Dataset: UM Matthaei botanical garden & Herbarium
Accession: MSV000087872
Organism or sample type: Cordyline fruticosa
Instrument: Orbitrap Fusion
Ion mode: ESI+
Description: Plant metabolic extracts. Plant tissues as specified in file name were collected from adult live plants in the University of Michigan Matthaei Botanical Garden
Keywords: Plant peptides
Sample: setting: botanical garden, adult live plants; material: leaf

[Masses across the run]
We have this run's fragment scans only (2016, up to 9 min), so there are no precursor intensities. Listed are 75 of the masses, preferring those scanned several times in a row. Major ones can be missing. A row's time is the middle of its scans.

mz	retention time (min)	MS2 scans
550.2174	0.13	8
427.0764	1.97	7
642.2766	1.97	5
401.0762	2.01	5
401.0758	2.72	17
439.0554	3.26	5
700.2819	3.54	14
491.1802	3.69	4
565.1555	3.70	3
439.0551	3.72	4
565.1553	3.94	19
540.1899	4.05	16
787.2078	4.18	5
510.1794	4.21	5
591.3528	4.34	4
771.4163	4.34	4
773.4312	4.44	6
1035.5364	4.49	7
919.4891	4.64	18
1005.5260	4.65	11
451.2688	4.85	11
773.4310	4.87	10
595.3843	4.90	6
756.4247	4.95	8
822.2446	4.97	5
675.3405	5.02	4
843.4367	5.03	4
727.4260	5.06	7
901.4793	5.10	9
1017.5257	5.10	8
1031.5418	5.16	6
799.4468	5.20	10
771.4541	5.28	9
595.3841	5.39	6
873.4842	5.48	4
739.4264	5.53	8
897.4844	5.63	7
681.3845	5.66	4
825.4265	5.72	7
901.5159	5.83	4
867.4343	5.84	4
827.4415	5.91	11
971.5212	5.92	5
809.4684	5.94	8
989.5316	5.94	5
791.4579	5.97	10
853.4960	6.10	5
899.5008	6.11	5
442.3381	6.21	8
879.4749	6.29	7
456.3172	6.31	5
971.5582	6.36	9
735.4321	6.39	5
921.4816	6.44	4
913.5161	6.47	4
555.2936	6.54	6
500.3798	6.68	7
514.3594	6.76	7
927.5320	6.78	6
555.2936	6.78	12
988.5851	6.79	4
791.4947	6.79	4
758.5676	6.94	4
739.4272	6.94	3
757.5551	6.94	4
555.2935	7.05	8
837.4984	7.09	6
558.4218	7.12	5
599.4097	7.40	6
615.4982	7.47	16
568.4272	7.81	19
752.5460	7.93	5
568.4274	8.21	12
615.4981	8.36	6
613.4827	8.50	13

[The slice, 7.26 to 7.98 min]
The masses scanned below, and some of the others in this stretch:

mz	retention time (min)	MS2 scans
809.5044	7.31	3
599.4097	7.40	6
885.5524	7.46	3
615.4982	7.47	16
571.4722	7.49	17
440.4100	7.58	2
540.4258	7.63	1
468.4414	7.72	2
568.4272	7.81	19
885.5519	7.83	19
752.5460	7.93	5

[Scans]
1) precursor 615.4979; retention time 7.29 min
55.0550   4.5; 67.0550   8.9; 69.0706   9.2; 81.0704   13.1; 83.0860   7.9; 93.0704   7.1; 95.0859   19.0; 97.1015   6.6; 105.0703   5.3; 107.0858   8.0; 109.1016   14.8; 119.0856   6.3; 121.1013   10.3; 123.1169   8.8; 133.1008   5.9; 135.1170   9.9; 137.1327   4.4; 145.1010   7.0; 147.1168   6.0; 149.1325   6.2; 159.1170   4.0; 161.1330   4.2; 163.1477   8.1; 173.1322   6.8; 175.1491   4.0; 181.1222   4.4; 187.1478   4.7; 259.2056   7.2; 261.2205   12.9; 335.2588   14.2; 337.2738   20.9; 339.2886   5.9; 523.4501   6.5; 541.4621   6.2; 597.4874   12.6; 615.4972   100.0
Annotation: Fragments: 337.2738 C21H37O3+, 335.2588 C21H35O3+, 261.2205 C18H29O+, 109.1016 C8H13+, 95.0859 C7H11+, 81.0704 C6H9+. Composition C39H67O5+; not identified further. Confidence 0.99. Likely class: Glycerolipids.

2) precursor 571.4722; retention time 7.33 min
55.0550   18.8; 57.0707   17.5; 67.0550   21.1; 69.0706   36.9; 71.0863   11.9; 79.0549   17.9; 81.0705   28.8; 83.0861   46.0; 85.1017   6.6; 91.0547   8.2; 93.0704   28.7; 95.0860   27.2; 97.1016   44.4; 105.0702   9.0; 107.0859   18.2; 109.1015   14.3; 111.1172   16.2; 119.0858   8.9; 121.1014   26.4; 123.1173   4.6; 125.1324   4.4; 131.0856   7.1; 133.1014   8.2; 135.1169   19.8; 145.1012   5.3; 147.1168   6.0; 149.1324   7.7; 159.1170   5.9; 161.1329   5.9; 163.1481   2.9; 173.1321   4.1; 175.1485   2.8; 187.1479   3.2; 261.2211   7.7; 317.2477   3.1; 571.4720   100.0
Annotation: Assigned ions: 97.1016 C7H13+, 83.0861 C6H11+, 69.0706 C5H9+. Best ion formula, uncertain: C37H63O4+.

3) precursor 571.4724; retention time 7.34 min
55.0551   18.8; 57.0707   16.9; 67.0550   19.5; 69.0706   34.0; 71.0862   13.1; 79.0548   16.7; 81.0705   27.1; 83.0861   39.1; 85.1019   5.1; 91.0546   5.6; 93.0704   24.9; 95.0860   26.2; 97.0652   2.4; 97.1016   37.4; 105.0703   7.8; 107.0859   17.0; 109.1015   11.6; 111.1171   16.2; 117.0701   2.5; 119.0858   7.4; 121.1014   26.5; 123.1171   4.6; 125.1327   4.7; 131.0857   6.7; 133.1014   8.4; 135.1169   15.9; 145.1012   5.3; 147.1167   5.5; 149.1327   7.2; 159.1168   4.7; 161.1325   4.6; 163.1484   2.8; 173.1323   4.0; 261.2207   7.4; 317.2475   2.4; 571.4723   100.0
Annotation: Peaks explained: 97.1016 C7H13+, 83.0861 C6H11+. Best ion formula, uncertain: C37H63O4+.

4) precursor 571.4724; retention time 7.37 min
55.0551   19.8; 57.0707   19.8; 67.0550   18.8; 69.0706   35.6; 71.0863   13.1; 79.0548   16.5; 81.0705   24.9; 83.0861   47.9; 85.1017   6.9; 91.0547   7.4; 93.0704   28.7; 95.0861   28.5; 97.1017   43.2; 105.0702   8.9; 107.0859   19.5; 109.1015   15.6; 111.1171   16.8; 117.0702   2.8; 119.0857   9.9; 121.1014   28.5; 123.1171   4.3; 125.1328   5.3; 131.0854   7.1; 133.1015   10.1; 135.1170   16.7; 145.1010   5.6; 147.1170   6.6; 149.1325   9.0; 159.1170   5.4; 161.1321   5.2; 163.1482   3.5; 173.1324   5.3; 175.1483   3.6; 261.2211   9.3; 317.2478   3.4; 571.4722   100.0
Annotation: Assigned ions: 97.1017 C7H13+, 83.0861 C6H11+. Best ion formula, uncertain: C37H63O4+.

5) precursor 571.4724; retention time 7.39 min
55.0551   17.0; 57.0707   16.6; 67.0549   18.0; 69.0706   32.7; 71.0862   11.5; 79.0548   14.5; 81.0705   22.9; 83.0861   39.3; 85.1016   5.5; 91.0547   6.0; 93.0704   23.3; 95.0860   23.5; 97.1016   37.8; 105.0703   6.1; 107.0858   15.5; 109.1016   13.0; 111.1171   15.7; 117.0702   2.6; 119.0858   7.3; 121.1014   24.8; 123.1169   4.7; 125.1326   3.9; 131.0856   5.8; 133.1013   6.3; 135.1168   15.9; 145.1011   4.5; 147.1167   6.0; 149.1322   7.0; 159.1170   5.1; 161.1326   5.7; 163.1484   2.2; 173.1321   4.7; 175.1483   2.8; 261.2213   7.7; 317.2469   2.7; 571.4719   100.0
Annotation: Assigned ions: 97.1016 C7H13+, 83.0861 C6H11+. Best ion formula, uncertain: C37H63O4+.

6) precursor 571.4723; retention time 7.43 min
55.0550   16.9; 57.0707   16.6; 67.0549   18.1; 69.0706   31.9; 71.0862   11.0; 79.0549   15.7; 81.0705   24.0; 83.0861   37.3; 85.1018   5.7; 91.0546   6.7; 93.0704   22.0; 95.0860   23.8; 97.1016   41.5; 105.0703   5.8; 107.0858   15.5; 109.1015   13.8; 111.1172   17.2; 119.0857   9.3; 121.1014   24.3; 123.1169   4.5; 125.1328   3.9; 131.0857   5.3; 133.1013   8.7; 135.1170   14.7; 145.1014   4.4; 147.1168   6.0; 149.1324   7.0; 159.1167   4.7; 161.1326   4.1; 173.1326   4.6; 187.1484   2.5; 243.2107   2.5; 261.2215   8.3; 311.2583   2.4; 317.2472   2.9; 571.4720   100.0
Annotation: Peaks explained: 121.1014 C9H13+, 97.1016 C7H13+, 83.0861 C6H11+, 69.0706 C5H9+. Best ion formula, uncertain: C37H63O4+.

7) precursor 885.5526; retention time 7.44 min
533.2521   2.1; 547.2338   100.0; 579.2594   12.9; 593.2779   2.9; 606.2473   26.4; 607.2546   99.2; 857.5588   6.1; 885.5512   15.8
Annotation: Assigned product ions: 607.2546 C35H35N4O6+, 579.2594 C34H35N4O5+, 547.2338 C33H31N4O4+. Tentatively Pheophytin-b, C=Cc1c(C)c2cc3nc(c4c5[nH]c(cc6nc(cc1[nH]2)C(C=O)=C6CC)c(C)c5C(=O)C4C(=O)OC)C(CCC(=O)OCC=C(C)CCCC(C)CCCC(C)CCCC(C)C)C3C or a related isomer (C55H72N4O6, [M+H]+). Confidence 0.67. Likely class: Tetrapyrroles and derivatives.

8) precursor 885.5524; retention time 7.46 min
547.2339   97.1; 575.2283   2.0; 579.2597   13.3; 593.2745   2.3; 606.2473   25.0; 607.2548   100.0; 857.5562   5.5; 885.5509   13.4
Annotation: Assigned ions: 857.5562 C54H73N4O5+, 607.2548 C35H35N4O6+, 579.2597 C34H35N4O5+, 547.2339 C33H31N4O4+. Tentatively Pheophytin-b, C=Cc1c(C)c2cc3nc(c4c5[nH]c(cc6nc(cc1[nH]2)C(C=O)=C6CC)c(C)c5C(=O)C4C(=O)OC)C(CCC(=O)OCC=C(C)CCCC(C)CCCC(C)CCCC(C)C)C3C or a related isomer (C55H72N4O6, [M+H]+). Confidence 0.67. Likely class: Tetrapyrroles and derivatives.

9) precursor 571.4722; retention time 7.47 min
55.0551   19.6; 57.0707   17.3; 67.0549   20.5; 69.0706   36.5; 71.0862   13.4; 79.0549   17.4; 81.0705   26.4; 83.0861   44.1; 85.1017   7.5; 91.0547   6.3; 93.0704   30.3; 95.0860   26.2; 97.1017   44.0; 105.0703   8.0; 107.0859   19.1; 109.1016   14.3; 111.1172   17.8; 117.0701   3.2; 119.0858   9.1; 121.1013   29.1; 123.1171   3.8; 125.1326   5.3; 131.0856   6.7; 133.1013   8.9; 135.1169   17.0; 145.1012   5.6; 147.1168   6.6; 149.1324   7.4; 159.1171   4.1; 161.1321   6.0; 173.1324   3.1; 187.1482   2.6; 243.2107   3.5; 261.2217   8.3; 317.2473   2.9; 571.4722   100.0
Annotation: Assigned ions: 97.1017 C7H13+, 83.0861 C6H11+. Best ion formula, uncertain: C37H63O4+.

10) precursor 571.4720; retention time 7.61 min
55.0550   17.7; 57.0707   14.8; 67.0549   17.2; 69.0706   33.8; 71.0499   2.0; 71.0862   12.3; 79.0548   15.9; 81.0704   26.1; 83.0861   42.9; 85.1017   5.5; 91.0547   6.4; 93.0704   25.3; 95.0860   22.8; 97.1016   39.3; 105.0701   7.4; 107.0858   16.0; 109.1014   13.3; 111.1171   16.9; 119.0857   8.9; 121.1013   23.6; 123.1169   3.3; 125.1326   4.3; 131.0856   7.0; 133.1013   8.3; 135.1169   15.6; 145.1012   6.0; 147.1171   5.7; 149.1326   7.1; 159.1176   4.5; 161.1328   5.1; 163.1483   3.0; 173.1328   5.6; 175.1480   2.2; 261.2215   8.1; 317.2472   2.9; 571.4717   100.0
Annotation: Assigned ions: 97.1016 C7H13+, 83.0861 C6H11+, 81.0704 C6H9+, 69.0706 C5H9+. Best ion formula, uncertain: C37H63O4+.

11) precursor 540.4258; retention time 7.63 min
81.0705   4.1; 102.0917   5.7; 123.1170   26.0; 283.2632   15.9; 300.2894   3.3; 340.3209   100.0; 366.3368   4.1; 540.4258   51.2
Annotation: Assigned ions: 366.3368 C23H44NO2+, 340.3209 C21H42NO2+, 283.2632 C18H35O2+, 123.1170 C9H15+, 102.0917 C5H12NO+, 81.0705 C6H9+. Composition C31H58NO6+; not identified further. Confidence 0.99. Likely class: Fatty Acyls.

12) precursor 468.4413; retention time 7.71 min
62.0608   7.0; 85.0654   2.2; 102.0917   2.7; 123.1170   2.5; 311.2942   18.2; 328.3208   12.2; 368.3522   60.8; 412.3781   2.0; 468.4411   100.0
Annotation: Assigned product ions: 368.3522 C23H46NO2+, 311.2942 C20H39O2+. [M+H]+ of C29H57NO3; probably CCCCCCCCCCCCCCCCCC(=O)OCCN1C(C)(C)CC(O)CC1(C)C or a near isomer. Confidence 0.71. Likely class: Fatty Acyls.

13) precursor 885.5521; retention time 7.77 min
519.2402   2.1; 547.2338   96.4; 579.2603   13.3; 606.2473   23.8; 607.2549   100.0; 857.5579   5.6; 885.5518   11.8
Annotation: Peaks explained: 607.2549 C35H35N4O6+, 547.2338 C33H31N4O4+. Tentatively Pheophytin-b, C=Cc1c(C)c2cc3nc(c4c5[nH]c(cc6nc(cc1[nH]2)C(C=O)=C6CC)c(C)c5C(=O)C4C(=O)OC)C(CCC(=O)OCC=C(C)CCCC(C)CCCC(C)CCCC(C)C)C3C or a related isomer (C55H72N4O6, [M+H]+). Confidence 0.67. Likely class: Tetrapyrroles and derivatives.

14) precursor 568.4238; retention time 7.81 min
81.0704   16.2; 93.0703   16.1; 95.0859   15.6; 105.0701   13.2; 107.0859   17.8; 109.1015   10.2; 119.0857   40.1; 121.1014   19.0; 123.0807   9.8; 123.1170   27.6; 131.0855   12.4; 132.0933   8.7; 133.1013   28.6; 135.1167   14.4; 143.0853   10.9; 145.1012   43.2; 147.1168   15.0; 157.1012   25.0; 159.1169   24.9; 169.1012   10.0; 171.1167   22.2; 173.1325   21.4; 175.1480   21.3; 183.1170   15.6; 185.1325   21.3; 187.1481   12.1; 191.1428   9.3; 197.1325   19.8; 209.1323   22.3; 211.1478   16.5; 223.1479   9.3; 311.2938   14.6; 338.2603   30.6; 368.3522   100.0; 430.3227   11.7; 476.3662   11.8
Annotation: By mass alone: 157.1012 C12H13+, 145.1012 C11H13+, 133.1013 C10H13+, 123.1170 C9H15+, 119.0857 C9H11+. Tentative formulas, best first: C32H58NO7+ 0.17.

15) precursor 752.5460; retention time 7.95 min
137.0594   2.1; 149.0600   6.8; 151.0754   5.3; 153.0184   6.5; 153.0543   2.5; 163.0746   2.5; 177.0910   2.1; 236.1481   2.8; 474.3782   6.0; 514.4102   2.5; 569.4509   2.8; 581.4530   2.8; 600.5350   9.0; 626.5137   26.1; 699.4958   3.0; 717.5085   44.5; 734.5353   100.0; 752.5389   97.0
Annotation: Neutral losses: H2O to 734.5353, H2O + NH3 to 717.5085.

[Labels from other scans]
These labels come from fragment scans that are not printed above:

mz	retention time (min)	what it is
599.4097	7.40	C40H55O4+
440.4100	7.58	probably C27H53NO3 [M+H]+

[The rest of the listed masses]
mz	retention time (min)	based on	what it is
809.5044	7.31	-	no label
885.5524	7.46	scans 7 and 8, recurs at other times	tentatively Pheophytin-b or an isomer, C55H72N4O6 [M+H]+ (perhaps background, or a peak's tail)
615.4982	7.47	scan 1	C39H67O5+
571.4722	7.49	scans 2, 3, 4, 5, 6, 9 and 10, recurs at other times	tentatively C37H63O4+ (perhaps background, or a peak's tail)
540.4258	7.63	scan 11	C31H58NO6+
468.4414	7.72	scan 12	likely CCCCCCCCCCCCCCCCCC(=O)OCCN1C(C)(C)CC(O)CC1(C)C or an isomer, C29H57NO3 [M+H]+, usually a lab contaminant
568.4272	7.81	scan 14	no label
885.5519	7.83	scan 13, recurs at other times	tentatively Pheophytin-b or an isomer, C55H72N4O6 [M+H]+ (perhaps background, or a peak's tail)
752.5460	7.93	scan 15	no label